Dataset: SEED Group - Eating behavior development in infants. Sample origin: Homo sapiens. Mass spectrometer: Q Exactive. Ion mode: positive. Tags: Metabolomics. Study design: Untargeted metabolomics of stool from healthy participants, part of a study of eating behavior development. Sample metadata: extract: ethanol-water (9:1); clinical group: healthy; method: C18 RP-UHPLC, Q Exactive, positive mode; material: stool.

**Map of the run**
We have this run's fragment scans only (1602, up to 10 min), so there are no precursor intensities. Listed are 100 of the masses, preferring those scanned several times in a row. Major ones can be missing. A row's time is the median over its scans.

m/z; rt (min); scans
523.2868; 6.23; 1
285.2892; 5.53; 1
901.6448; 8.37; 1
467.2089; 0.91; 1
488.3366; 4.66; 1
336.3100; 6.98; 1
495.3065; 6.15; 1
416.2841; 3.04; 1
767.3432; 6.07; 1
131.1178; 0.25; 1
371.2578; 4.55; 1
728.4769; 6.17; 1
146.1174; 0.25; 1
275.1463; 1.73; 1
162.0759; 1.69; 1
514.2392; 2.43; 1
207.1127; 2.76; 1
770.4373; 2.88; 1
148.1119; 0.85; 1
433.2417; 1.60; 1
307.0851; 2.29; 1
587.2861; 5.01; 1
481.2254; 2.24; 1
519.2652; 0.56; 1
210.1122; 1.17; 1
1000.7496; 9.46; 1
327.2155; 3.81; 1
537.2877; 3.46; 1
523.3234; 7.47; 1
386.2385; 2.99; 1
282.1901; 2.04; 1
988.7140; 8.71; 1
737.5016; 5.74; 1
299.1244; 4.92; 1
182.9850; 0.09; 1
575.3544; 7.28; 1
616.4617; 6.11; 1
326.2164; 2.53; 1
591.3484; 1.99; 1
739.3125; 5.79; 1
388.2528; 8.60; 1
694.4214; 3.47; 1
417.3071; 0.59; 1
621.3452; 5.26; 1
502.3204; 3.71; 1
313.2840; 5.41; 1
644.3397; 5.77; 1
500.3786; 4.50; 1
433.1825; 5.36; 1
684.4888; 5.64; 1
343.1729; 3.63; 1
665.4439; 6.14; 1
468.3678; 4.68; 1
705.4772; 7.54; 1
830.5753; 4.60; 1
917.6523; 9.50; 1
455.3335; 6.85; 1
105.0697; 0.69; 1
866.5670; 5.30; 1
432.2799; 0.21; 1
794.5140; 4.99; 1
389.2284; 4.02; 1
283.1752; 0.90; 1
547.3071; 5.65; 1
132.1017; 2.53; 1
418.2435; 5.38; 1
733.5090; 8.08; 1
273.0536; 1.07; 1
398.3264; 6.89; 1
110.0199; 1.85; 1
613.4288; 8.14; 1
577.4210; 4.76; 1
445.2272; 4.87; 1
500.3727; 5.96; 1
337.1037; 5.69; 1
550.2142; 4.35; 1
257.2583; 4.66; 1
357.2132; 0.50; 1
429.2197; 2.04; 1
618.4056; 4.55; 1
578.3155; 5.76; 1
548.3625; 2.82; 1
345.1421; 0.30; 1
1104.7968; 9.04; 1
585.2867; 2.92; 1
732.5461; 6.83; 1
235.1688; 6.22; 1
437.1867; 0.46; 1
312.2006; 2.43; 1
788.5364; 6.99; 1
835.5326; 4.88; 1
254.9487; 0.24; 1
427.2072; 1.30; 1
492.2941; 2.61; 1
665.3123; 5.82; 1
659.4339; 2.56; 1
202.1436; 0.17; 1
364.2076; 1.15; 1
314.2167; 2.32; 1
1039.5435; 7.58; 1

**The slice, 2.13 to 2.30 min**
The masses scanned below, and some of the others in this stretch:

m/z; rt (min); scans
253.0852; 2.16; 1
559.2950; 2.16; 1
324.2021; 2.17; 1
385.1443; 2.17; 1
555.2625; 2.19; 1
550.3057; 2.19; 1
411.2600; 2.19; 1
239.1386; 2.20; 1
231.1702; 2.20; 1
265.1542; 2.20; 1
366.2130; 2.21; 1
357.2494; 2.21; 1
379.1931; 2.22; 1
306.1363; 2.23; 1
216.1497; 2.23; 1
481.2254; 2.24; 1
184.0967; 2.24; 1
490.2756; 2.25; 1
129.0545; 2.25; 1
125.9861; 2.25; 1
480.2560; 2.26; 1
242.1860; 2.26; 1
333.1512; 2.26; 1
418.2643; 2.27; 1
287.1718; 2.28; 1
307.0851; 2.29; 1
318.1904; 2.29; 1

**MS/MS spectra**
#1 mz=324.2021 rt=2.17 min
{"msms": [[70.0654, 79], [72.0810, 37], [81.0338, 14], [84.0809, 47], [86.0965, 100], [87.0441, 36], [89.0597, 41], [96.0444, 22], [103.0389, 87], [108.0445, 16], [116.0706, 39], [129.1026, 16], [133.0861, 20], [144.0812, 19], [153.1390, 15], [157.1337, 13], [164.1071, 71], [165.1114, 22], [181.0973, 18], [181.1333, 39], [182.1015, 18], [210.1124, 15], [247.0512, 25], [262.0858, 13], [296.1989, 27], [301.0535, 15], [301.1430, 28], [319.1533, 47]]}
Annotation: Candidate ion formulas, none certain: C14H30NO7+, score 0.27. Small ions: 157.1337 C8H17N2O+, 153.1390 C9H17N2+, 129.1026 C6H13N2O+, 116.0706 C5H10NO2+, 108.0445 C6H6NO+, 103.0389 C4H7O3+, 96.0444 C5H6NO+, 89.0597 C4H9O2+, 87.0441 C4H7O2+, 86.0965 C5H12N+, 84.0809 C5H10N+, 81.0338 C5H5O+, 72.0810 C4H10N+, 70.0654 C4H8N+. Often a marker: 89.0597 (polyethylene glycol unit), 86.0965 (leucine or isoleucine immonium), 84.0809 (lysine or pipecolate immonium); isomers are possible.

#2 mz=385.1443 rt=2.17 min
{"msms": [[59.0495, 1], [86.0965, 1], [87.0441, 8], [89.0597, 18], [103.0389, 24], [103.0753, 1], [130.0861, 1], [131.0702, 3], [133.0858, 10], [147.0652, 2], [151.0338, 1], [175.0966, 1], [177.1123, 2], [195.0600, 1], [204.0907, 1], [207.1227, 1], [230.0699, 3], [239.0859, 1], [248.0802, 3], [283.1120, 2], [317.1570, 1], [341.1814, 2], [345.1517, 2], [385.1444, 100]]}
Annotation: Likely magnesium adduct ion: MgC15H25N2O8+.

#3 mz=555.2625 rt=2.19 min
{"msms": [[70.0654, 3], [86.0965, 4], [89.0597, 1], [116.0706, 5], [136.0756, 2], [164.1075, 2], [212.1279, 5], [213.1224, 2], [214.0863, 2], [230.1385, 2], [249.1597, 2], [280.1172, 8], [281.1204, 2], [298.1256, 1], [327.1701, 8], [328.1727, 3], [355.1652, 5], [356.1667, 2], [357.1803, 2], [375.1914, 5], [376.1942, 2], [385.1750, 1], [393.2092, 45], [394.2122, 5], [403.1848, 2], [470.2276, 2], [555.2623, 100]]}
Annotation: Likely formula C22H44O14 ([M+Na]+, ion C22H44NaO14+). This scan alone may not settle the call.
Peaks: 393.2092: C16H34NaO9+; 555.2623: C22H44NaO14+ (precursor)
Possible structures for C22H44O14 [M+Na]+ (probability): OCCOCCOCCOCCOCCOCCOCCOCCOC1OC(CO)C(O)C(O)C1O (in silico), p=13%; none of these, p=87%

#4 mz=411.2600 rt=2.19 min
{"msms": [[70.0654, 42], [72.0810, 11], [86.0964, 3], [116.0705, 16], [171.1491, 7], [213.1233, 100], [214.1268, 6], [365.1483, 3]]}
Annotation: [M+H]+ of C20H34N4O5; probably CC(C)C(N)C(=O)NC(C(=O)N1CCCC1C(=O)N1CCCC1C(=O)O)C(C)C or a near isomer.
Peaks: 70.0654: C4H8N+; 72.0810: C4H10N+; 116.0705: C5H10NO2+; 171.1491: C9H19N2O+; 213.1233: C10H17N2O3+

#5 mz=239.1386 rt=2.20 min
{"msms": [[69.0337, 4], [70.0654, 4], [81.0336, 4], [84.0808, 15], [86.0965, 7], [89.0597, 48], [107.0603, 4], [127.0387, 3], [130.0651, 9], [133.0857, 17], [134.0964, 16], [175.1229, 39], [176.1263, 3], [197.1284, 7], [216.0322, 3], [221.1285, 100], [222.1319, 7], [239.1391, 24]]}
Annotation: Likely formula C12H18N2O3 ([M+H]+, ion C12H19N2O3+).
Peaks: 81.0336: C5H5O+; 84.0808: C5H10N+; 86.0965: C5H12N+; 130.0651: C9H8N+; 134.0964: C9H12N+; 175.1229: C11H15N2+; 197.1284: C10H17N2O2+; 221.1285: C12H17N2O2+; 239.1391: C12H19N2O3+ (precursor)

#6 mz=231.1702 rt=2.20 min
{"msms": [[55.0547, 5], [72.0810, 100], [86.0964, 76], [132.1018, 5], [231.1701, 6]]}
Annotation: [M+H]+ of ValylIsoleucine (C11H22N2O3); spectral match. C(=O)(NC(C(=O)O)C(C)CC)C(N)C(C)C No standard was run, so an isomer is possible. Belongs to Carboxylic acids and derivatives.
Peaks: 55.0547: C4H7+; 72.0810: C4H10N+; 86.0964: C5H12N+; 132.1018: C6H14NO2+; 231.1701: C11H23N2O3+ (precursor)

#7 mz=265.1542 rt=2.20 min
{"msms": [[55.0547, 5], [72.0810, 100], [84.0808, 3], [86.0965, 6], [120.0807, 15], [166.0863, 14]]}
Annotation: Level 2: Valylphenylalanine | C14H20N2O3 | [M+H]+ | CC(C)C(N)C(=O)NC(Cc1ccccc1)C(=O)O Stereochemistry is not determined. Belongs to Carboxylic acids and derivatives.
Peaks: 55.0547: C4H7+; 72.0810: C4H10N+ valine immonium; 84.0808: C5H10N+; 86.0965: C5H12N+; 120.0807: C8H10N+ phenylalanine immonium; 166.0863: C9H12NO2+ (*NC(Cc1ccccc1)C(=O)O)

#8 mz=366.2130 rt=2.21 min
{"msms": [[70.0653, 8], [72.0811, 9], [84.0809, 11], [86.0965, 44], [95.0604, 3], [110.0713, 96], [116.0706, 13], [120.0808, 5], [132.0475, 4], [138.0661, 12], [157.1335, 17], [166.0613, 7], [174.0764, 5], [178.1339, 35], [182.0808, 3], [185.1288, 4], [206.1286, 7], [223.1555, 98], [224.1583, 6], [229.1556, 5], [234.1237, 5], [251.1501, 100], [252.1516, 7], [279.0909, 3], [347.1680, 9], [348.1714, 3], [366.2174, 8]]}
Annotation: Likely formula C17H27N5O4 ([M+H]+, ion C17H28N5O4+). Likely class: Carboxylic acids and derivatives.
Peaks: 70.0653: C4H8N+; 72.0811: C4H10N+; 84.0809: C5H10N+; 86.0965: C5H12N+; 110.0713: C5H8N3+; 116.0706: C5H10NO2+; 120.0808: C8H10N+; 138.0661: C6H8N3O+; 157.1335: C8H17N2O+; 166.0613: C7H8N3O2+; 178.1339: C10H16N3+; 185.1288: C9H17N2O2+; 206.1286: C11H16N3O+; 223.1555: C11H19N4O+; 234.1237: C12H16N3O2+; 251.1501: C12H19N4O2+; 366.2174: C17H28N5O4+ (precursor)
Possible structures for C17H27N5O4 [M+H]+ (probability): CCC(C)C(NC(=O)C(N)Cc1cnc[nH]1)C(=O)N1CCCC1C(=O)O, p=17%; CC(C)CC(NC(=O)C(N)Cc1cnc[nH]1)C(=O)N1CCCC1C(=O)O, p=16%; none of these, p=67%

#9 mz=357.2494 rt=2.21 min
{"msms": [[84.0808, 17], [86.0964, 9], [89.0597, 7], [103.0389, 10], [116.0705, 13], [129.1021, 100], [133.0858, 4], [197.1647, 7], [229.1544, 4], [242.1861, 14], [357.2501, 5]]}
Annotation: Likely formula C17H32N4O4 ([M+H]+, ion C17H33N4O4+).
Peaks: 84.0808: C5H10N+; 86.0964: C5H12N+; 103.0389: C4H7O3+; 116.0705: C5H10NO2+; 129.1021: C6H13N2O+; 197.1647: C11H21N2O+; 229.1544: C11H21N2O3+; 242.1861: C12H24N3O2+; 357.2501: C17H33N4O4+ (precursor)

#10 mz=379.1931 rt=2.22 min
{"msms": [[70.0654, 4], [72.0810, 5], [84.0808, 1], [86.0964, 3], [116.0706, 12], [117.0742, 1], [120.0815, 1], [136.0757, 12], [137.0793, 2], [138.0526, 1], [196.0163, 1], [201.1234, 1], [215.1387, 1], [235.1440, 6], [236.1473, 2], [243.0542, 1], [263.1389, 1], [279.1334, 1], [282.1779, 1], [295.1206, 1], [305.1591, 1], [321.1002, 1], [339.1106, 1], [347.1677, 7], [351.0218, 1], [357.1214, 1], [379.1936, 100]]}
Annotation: Losses from the precursor: CH4O to 347.1677. Small ions: 136.0757 C8H10NO+, 116.0706 C5H10NO2+, 86.0964 C5H12N+, 84.0808 C5H10N+, 72.0810 C4H10N+, 70.0654 C4H8N+. Often a marker: 136.0757 (tyrosine immonium), 86.0964 (leucine or isoleucine immonium), 70.0654 (proline immonium); isomers are possible.

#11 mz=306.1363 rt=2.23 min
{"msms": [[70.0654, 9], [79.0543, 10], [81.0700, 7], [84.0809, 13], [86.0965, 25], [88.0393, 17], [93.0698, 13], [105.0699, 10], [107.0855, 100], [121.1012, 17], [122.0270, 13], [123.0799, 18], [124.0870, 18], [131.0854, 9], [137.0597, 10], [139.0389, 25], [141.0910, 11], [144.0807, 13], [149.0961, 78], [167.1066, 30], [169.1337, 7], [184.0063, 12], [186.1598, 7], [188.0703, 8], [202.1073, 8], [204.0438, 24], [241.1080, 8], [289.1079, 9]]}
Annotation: Likely formula C13H23NO5S ([M+H]+, ion C13H24NO5S+). Likely class: Carboxylic acids and derivatives.
Peaks: 70.0654: C4H8N+; 79.0543: C6H7+; 81.0700: C6H9+; 84.0809: C5H10N+; 86.0965: C5H12N+; 88.0393: C3H6NO2+; 93.0698: C7H9+; 105.0699: C8H9+; 107.0855: C8H11+; 121.1012: C9H13+; 122.0270: C3H8NO2S+; 123.0799: C8H11O+; 131.0854: C10H11+; 137.0597: C8H9O2+; 139.0389: C7H7O3+; 141.0910: C8H13O2+; 144.0807: C10H10N+; 149.0961: C10H13O+; 167.1066: C10H15O2+; 188.0703: C11H10NO2+; 202.1073: C9H16NO4+

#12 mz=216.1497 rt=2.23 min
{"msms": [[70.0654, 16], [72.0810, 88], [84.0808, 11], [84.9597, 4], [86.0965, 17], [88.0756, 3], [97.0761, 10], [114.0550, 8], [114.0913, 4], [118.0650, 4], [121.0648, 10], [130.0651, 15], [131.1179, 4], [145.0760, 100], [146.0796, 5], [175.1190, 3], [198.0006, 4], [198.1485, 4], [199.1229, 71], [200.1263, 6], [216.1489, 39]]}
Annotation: Composition C13H18N3+; not identified further.
Peaks: 70.0654: C4H8N+; 72.0810: C4H10N+; 84.0808: C5H10N+; 86.0965: C5H12N+; 97.0761: C5H9N2+; 130.0651: C9H8N+; 145.0760: C9H9N2+; 199.1229: C13H15N2+; 216.1489: C13H18N3+ (precursor)

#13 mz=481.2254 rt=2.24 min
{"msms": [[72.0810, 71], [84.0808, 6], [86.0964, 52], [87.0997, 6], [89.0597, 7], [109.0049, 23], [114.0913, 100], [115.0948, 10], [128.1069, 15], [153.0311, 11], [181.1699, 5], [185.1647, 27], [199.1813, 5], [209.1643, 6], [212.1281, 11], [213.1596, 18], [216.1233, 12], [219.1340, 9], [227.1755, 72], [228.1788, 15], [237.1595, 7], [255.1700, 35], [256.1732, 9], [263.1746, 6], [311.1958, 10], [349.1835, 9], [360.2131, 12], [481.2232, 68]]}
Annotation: Small ions: 128.1069 C7H14NO+, 114.0913 C6H12NO+, 89.0597 C4H9O2+, 86.0964 C5H12N+, 84.0808 C5H10N+, 72.0810 C4H10N+. Often a marker: 86.0964 (leucine or isoleucine immonium); isomers are possible.

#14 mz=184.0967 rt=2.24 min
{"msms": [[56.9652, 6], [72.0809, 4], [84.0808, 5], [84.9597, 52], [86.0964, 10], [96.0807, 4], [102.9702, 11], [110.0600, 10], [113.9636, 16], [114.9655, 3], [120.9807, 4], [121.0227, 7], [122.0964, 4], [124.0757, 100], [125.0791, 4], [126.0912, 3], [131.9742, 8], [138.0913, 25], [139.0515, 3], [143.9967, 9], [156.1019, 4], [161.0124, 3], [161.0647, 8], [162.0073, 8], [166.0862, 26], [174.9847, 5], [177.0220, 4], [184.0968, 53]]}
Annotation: Composition C9H14NO3+; not identified further.
Peaks: 84.0808: C5H10N+; 86.0964: C5H12N+; 110.0600: C6H8NO+; 122.0964: C8H12N+; 124.0757: C7H10NO+; 138.0913: C8H12NO+; 156.1019: C8H14NO2+; 166.0862: C9H12NO2+; 184.0968: C9H14NO3+ (precursor)

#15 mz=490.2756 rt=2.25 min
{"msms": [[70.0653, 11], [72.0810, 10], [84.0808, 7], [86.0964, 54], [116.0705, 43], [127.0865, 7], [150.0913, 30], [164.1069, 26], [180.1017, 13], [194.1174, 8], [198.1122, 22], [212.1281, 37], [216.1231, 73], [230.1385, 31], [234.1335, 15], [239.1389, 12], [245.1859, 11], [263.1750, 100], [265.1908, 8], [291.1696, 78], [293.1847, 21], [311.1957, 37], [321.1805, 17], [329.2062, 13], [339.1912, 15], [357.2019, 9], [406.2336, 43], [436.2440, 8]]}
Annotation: Likely formula C22H39N3O9 ([M+H]+, ion C22H40N3O9+). This scan alone may not settle the call.
Peaks: 70.0653: C4H8N+; 72.0810: C4H10N+; 84.0808: C5H10N+; 86.0964: C5H12N+; 116.0705: C5H10NO2+; 127.0865: C6H11N2O+; 150.0913: C9H12NO+; 164.1069: C10H14NO+; 180.1017: C10H14NO2+; 194.1174: C11H16NO2+; 198.1122: C10H16NO3+; 212.1281: C11H18NO3+; 216.1231: C10H18NO4+; 230.1385: C11H20NO4+; 234.1335: C10H20NO5+; 239.1389: C12H19N2O3+; 245.1859: C12H25N2O3+; 263.1750: C15H23N2O2+; 265.1908: C15H25N2O2+; 293.1847: C16H25N2O3+; 311.1957: C16H27N2O4+; 329.2062: C16H29N2O5+; 339.1912: C17H27N2O5+; 357.2019: C17H29N2O6+; 406.2336: C21H32N3O5+; 436.2440: C22H34N3O6+

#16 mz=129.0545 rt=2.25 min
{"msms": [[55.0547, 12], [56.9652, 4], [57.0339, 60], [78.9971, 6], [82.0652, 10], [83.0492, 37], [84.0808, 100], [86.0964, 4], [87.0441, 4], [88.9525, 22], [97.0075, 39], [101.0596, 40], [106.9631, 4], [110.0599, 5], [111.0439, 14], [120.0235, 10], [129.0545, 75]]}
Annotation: Losses from the precursor: H2O to 111.0439, CO to 101.0596, CH2O2 to 83.0492, C2H2O3 to 55.0547. Small ions: 111.0439 C6H7O2+, 101.0596 C5H9O2+, 83.0492 C5H7O+, 57.0339 C3H5O+, 55.0547 C4H7+.

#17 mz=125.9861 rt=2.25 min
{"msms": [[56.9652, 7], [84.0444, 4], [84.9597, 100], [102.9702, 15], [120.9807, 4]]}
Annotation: Likely calcium adduct ion: CaC3H4NO2+.

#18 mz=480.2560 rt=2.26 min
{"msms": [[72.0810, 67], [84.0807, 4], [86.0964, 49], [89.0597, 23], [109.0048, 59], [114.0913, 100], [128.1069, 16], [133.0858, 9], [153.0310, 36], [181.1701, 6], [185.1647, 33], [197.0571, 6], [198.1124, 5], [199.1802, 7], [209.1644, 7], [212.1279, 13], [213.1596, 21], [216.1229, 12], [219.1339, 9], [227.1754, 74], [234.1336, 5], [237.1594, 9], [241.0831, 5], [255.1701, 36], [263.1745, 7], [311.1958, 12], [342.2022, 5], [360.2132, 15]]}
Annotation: Likely formula C20H37N3O10 ([M+H]+, ion C20H38N3O10+).
Peaks: 72.0810: C4H10N+; 84.0807: C5H10N+; 86.0964: C5H12N+; 89.0597: C4H9O2+; 114.0913: C6H12NO+; 128.1069: C7H14NO+; 181.1701: C11H21N2+; 185.1647: C10H21N2O+; 198.1124: C10H16NO3+; 199.1802: C11H23N2O+; 209.1644: C12H21N2O+; 212.1279: C11H18NO3+; 213.1596: C11H21N2O2+; 216.1229: C10H18NO4+; 219.1339: C9H19N2O4+; 227.1754: C12H23N2O2+; 234.1336: C10H20NO5+; 237.1594: C13H21N2O2+; 255.1701: C13H23N2O3+; 263.1745: C15H23N2O2+; 311.1958: C16H27N2O4+; 342.2022: C16H28N3O5+; 360.2132: C16H30N3O6+

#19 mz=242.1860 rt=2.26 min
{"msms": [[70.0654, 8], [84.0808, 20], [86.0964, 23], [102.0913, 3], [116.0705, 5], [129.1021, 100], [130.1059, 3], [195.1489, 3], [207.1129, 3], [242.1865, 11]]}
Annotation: Composition C12H24N3O2+; not identified further. Likely class: Carboxylic acids and derivatives.
Peaks: 70.0654: C4H8N+; 84.0808: C5H10N+; 86.0964: C5H12N+; 116.0705: C5H10NO2+; 129.1021: C6H13N2O+; 242.1865: C12H24N3O2+ (precursor)
Possible structures (probability): isoleucyl-lysine, CCC(C)C(N)C(=O)NC(CCCCN)C(=O)O as [M+H-H2O]+, p=9%; 3-(4-aminobutyl)-6-(2-methylpropyl)piperazine-2,5-dione, CC(C)CC1NC(=O)C(CCCCN)NC1=O as [M+H]+, p=8%; none of these, p=83%

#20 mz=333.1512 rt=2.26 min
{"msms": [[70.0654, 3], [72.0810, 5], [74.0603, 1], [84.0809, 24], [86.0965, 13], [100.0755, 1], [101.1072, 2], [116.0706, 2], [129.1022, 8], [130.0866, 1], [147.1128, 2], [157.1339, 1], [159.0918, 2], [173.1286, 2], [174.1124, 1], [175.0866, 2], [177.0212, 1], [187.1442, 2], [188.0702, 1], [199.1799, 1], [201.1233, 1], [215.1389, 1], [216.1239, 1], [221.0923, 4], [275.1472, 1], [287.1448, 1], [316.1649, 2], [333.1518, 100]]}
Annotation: Candidate ion formulas, none certain: C11H21N6O6+, score 0.62. The first would be C11H20N6O6 as [M+H]+. Under C11H21N6O6+: fragment formulas: 287.1448 C10H19N6O4+, 201.1233 C9H17N2O3+, 187.1442 C9H19N2O2+, 174.1124 C8H16NO3+, 173.1286 C8H17N2O2+, 157.1339 C8H17N2O+, 147.1128 C6H15N2O2+, 130.0866 C6H12NO2+, 129.1022 C6H13N2O+, 116.0706 C5H10NO2+, 101.1072 C5H13N2+, 86.0965 C5H12N+, 84.0809 C5H10N+, 74.0603 C3H8NO+, 72.0810 C4H10N+, 70.0654 C4H8N+.

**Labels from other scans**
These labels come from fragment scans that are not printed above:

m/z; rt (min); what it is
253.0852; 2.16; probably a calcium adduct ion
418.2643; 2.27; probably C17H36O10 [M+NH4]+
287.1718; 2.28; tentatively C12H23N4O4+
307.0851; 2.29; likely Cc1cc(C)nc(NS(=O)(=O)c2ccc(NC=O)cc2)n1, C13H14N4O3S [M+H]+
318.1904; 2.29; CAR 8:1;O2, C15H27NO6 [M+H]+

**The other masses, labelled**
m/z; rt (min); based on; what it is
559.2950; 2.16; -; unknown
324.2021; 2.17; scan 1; unknown
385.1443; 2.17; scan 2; probably a magnesium adduct ion
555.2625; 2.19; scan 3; probably C22H44O14 [M+Na]+, in a PEG-type series, so probably a contaminant
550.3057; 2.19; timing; probably [M+NH4]+ of the molecule that gives 555.2625 (C22H44O14), in a PEG-type series, so probably a contaminant
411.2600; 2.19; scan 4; likely CC(C)C(N)C(=O)NC(C(=O)N1CCCC1C(=O)N1CCCC1C(=O)O)C(C)C or an isomer, C20H34N4O5 [M+H]+
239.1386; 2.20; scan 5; probably C12H18N2O3 [M+H]+
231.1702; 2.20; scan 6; putatively ValylIsoleucine or an isomer, C11H22N2O3 [M+H]+
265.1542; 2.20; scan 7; putatively Valylphenylalanine, C14H20N2O3 [M+H]+
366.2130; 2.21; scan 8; probably C17H27N5O4 [M+H]+
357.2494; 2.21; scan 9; probably C17H32N4O4 [M+H]+
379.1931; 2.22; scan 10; unknown
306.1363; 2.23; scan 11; probably C13H23NO5S [M+H]+
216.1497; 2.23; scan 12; C13H18N3+
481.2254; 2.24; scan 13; unknown
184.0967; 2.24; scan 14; C9H14NO3+
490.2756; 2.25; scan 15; probably C22H39N3O9 [M+H]+
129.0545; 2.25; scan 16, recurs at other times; unknown (perhaps background, or a peak's tail)
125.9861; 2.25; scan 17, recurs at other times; probably a calcium adduct ion (perhaps background, or a peak's tail)
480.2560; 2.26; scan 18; probably C20H37N3O10 [M+H]+
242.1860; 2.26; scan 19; C12H24N3O2+
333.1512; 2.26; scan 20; unknown

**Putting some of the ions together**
- At 2.19 min, 2 masses probably come from one molecule, C22H44O14, in a PEG-type series, so probably a contaminant: 555.2625 [M+Na]+ and 550.3057 [M+NH4]+.